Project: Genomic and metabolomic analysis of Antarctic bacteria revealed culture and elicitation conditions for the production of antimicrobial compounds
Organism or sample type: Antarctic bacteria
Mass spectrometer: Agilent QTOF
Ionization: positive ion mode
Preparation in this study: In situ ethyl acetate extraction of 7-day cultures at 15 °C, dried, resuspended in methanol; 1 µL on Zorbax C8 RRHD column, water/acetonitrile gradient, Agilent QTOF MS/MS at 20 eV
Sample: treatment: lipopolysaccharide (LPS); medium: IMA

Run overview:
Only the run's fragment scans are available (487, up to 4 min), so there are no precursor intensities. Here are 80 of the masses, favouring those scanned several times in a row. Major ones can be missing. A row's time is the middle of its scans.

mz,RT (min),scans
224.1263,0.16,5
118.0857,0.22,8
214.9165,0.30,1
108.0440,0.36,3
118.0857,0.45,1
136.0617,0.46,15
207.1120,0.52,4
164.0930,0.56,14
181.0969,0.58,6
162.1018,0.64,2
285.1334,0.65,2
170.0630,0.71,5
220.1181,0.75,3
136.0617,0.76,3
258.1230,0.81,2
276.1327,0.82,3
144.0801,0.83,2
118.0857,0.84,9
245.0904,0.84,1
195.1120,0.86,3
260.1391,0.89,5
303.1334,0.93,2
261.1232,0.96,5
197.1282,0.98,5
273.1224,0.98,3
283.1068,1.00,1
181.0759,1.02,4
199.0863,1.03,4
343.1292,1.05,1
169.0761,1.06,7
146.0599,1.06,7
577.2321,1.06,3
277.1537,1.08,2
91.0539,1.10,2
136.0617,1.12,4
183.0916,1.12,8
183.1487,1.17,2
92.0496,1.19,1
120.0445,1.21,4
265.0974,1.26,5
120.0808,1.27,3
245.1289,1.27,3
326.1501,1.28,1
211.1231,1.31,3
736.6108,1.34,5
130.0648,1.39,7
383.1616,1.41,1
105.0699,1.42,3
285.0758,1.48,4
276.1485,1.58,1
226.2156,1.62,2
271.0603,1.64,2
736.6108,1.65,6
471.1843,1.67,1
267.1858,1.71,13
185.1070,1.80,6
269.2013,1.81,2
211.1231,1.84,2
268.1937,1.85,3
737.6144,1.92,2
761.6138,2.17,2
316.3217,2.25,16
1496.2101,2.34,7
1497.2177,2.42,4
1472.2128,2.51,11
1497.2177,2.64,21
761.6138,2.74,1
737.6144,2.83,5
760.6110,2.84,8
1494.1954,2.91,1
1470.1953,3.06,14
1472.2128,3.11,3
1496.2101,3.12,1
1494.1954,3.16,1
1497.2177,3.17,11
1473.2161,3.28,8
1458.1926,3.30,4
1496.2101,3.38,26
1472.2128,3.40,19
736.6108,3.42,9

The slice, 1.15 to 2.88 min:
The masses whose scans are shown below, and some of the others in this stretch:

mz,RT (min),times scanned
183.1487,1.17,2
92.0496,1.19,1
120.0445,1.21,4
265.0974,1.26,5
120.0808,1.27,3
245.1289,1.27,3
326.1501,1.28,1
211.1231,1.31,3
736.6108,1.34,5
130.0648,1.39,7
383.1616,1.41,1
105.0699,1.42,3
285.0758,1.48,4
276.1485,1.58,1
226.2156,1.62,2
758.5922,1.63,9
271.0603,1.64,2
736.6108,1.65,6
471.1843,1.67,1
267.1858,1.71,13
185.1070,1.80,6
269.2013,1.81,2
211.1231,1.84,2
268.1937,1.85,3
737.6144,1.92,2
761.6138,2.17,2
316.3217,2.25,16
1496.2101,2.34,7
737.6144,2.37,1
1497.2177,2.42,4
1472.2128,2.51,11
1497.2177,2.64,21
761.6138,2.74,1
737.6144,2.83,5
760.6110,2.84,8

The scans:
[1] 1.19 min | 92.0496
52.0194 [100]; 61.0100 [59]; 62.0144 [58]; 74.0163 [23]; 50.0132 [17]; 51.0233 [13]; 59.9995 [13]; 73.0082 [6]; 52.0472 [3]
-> Likely formula C6H5N ([M+H]+, ion C6H6N+). (p = 0.92).
Peaks:
  51.0233 C4H3+ loss of C2H3N
  52.0194 C3H2N+ loss of C3H4

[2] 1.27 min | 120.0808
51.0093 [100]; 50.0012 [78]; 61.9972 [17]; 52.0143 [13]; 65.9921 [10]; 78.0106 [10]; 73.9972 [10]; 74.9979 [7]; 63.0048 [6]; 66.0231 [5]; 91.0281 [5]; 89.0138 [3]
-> Composition C8H10N+; not identified further. (p = 0.99).
Peaks:
  50.0012 C3N+ loss of C5H10

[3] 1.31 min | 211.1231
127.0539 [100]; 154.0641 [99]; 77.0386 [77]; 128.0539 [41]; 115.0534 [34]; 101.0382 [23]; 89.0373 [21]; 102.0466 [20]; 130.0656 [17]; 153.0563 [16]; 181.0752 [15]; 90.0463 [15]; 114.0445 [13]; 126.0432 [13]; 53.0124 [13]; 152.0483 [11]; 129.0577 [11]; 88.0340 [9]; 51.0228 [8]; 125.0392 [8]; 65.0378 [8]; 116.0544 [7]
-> Likely formula C14H14N2 ([M+H]+, ion C14H15N2+). (p = 0.94).
Peaks:
  51.0228 C4H3+
  53.0124 C2HN2+
  65.0378 C5H5+
  77.0386 C6H5+
  89.0373 C7H5+
  101.0382 C8H5+
  115.0534 C9H7+ loss of C5H8N2
  127.0539 C10H7+ loss of C4H8N2
  130.0656 C9H8N+ loss of C5H7N
  152.0483 C11H6N+ loss of C3H9N
  154.0641 C11H8N+ loss of C3H7N
  181.0752 C12H9N2+ loss of C2H6
Chance of each structure for C14H14N2 [M+H]+:
  0.41 1-propyl-9H-pyrido[3,4-b]indole, CCCc1nccc2c1[nH]c1ccccc12
  0.59 something else

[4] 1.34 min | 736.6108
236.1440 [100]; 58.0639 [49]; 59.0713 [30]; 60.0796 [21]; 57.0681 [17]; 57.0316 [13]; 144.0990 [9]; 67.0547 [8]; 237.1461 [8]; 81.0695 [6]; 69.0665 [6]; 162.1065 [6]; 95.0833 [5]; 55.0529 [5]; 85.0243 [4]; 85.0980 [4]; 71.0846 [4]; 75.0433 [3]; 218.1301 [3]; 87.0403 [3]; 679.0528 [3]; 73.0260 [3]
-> Fragments with one fitting formula: 67.0547 C5H7+, 60.0796 C3H10N+, 58.0639 C3H8N+, 57.0681 C4H9+. No confident formula. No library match.

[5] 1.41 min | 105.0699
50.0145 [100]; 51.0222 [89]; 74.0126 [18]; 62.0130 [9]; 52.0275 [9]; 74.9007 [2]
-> Composition C8H9+; not identified further. (p = 1.00).
Peaks:
  51.0222 C4H3+ loss of C4H6

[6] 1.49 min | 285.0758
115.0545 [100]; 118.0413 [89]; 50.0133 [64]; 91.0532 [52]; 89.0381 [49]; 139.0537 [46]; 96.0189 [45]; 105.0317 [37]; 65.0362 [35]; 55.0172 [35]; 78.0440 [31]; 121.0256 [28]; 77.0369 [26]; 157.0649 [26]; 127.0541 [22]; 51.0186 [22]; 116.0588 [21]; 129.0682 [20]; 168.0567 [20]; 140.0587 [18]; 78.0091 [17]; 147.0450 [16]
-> Likely formula C16H12O5 ([M+H]+, ion C16H13O5+). (p = 0.97).
Peaks:
  55.0172 C3H3O+
  77.0369 C6H5+
  89.0381 C7H5+
  91.0532 C7H7+
  105.0317 C7H5O+
  115.0545 C9H7+
  127.0541 C10H7+
  129.0682 C10H9+
  139.0537 C11H7+
  147.0450 C9H7O2+
  157.0649 C11H9O+
Chance of each structure for C16H12O5 [M+H]+:
  0.27 Glycitein, COc1cc2c(=O)c(-c3ccc(O)cc3)coc2cc1O
  0.73 something else

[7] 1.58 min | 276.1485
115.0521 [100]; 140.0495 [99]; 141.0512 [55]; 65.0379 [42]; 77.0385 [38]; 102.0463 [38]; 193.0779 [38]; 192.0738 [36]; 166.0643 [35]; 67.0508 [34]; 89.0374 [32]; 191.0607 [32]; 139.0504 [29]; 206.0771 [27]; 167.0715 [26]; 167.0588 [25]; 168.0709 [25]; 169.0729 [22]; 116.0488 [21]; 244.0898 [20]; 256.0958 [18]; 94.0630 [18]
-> Ion formula probably C18H18N3+. Another ion of the same compound would help confirm this. Some main peaks are unassigned, so the spectrum may be mixed.

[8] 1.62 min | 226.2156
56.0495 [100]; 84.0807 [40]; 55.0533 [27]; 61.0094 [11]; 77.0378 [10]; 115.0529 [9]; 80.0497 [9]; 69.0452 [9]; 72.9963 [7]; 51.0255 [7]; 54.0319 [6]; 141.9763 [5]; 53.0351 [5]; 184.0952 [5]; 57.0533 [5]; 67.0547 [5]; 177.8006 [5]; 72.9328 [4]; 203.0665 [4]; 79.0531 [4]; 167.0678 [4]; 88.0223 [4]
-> Likely formula C14H27NO ([M+H]+, ion C14H28NO+). (p = 0.83).
Peaks:
  55.0533 C4H7+
  56.0495 C3H6N+
  67.0547 C5H7+
  77.0378 C6H5+
  80.0497 C5H6N+
  84.0807 C5H10N+

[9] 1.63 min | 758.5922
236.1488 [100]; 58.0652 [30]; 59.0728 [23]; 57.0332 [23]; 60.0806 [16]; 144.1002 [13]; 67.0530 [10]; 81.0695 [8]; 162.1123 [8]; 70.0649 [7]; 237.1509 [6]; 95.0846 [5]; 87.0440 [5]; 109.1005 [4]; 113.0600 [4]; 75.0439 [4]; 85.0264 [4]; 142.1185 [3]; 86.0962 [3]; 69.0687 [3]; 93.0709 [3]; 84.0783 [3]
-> Fragments are those of a DGTS or DGTA betaine lipid. Mass fits DGTS 36:5, C46H79NO7, as [M+H]+.
Peaks:
  57.0332 C3H5O+
  58.0652 C3H8N+
  67.0530 C5H7+
  70.0649 C4H8N+
  75.0439 C3H7O2+
  81.0695 C6H9+
  87.0440 C4H7O2+
  95.0846 C7H11+
  109.1005 C8H13+
  113.0600 C6H9O2+
  144.1002 C7H14NO2+
  162.1123 C7H16NO3+
  236.1488 C10H22NO5+

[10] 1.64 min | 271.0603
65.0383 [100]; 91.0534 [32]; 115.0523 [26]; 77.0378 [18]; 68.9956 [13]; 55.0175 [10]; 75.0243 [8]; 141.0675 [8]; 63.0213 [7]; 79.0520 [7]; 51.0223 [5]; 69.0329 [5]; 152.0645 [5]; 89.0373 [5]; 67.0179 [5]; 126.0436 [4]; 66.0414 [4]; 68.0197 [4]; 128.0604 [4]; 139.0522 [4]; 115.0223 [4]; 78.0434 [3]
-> Composition C15H11O5+; not identified further. (p = 1.00).
Peaks:
  51.0223 C4H3+
  55.0175 C3H3O+
  63.0213 C5H3+
  65.0383 C5H5+
  67.0179 C4H3O+
  68.9956 C3HO2+
  69.0329 C4H5O+
  77.0378 C6H5+
  89.0373 C7H5+
  91.0534 C7H7+
  115.0523 C9H7+

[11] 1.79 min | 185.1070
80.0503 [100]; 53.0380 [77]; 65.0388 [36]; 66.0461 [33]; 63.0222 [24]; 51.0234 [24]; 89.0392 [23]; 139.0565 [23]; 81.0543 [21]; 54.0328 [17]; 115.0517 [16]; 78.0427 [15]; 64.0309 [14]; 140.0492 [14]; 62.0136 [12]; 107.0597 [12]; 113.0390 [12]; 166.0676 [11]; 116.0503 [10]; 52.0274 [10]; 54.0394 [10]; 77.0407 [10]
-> Likely formula C12H12N2 ([M+H]+, ion C12H13N2+). (p = 0.99).
Peaks:
  51.0234 C4H3+
  53.0380 C4H5+
  54.0328 C3H4N+
  63.0222 C5H3+
  65.0388 C5H5+
  80.0503 C5H6N+
  89.0392 C7H5+ loss of C5H8N2
  107.0597 C6H7N2+ loss of C6H6
  113.0390 C9H5+ loss of C3H8N2
  116.0503 C8H6N+ loss of C4H7N
  140.0492 C10H6N+ loss of C2H7N

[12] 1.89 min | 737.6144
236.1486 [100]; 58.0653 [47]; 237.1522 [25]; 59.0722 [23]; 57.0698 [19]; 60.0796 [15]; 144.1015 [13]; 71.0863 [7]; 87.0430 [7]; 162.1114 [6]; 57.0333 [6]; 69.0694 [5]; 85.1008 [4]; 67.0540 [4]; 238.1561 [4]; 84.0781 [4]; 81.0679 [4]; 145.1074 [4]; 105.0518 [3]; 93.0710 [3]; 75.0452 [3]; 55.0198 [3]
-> Fragments with one fitting formula: 87.0430 C4H7O2+, 71.0863 C5H11+, 69.0694 C5H9+, 60.0796 C3H10N+, 58.0653 C3H8N+, 57.0698 C4H9+, 57.0333 C3H5O+. No confident formula. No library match.

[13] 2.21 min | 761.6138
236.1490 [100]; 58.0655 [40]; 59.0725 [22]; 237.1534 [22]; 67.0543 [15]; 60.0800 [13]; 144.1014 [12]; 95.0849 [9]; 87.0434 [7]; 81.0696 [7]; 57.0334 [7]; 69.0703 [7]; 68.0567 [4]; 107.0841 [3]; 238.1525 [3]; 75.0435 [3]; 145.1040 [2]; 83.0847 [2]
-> Fragments with one fitting formula: 87.0434 C4H7O2+, 69.0703 C5H9+, 67.0543 C5H7+, 60.0800 C3H10N+, 58.0655 C3H8N+, 57.0334 C3H5O+. No confident formula. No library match.

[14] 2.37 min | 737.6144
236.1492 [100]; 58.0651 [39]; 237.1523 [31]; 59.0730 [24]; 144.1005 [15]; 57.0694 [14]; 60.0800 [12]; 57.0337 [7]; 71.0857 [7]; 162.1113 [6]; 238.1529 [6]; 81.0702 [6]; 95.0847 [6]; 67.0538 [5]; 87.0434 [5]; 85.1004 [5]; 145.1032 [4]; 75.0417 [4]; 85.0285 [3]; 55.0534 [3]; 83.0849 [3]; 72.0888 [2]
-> Fragments with one fitting formula: 81.0702 C6H9+, 71.0857 C5H11+, 60.0800 C3H10N+, 58.0651 C3H8N+, 57.0694 C4H9+, 57.0337 C3H5O+. Ranked ion formulas (unconfirmed): C40H86N2O7P+ 0.14. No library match.

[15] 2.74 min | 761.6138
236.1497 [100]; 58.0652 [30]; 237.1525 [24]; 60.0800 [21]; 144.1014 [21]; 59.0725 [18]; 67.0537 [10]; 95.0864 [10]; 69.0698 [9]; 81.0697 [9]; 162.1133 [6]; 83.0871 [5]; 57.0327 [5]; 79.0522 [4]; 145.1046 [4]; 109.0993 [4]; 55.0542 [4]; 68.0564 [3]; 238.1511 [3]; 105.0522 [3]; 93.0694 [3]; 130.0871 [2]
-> Fragments with one fitting formula: 95.0864 C7H11+, 81.0697 C6H9+, 69.0698 C5H9+, 60.0800 C3H10N+, 58.0652 C3H8N+. No confident formula. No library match.

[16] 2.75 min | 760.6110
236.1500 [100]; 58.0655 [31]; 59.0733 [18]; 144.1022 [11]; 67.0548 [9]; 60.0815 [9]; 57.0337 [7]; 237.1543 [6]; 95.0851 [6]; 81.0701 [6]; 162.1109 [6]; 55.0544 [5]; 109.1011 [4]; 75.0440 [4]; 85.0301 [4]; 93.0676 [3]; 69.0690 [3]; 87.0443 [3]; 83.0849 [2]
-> Fragments with one fitting formula: 81.0701 C6H9+, 67.0548 C5H7+, 60.0815 C3H10N+, 58.0655 C3H8N+, 57.0337 C3H5O+. No confident formula. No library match.

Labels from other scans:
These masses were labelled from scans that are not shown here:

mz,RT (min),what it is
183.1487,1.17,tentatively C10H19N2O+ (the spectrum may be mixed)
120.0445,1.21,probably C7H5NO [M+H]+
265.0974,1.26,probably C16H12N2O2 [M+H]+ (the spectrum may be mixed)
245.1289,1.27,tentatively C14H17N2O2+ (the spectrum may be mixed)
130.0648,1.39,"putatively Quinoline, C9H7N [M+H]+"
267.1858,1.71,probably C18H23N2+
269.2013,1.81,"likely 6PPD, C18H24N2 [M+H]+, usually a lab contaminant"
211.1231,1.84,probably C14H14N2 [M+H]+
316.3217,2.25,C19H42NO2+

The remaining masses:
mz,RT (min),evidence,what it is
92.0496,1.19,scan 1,probably C6H5N [M+H]+
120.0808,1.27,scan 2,C8H10N+
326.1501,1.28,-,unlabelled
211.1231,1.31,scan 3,probably C14H14N2 [M+H]+
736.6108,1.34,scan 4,unlabelled
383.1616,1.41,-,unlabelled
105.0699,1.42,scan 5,C8H9+
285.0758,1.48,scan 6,probably C16H12O5 [M+H]+
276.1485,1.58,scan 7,tentatively C18H18N3+ (the spectrum may be mixed)
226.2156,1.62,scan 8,probably C14H27NO [M+H]+
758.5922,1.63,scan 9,"DGTS 36:5, C46H79NO7 [M+H]+"
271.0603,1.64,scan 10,C15H11O5+
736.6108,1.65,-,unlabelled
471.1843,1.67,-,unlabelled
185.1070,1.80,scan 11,probably C12H12N2 [M+H]+
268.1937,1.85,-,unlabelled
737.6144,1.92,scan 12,unlabelled
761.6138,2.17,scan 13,unlabelled
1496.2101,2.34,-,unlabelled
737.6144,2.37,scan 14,unlabelled
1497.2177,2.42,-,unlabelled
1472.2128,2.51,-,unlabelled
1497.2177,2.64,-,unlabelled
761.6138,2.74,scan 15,unlabelled
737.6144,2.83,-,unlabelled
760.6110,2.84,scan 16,unlabelled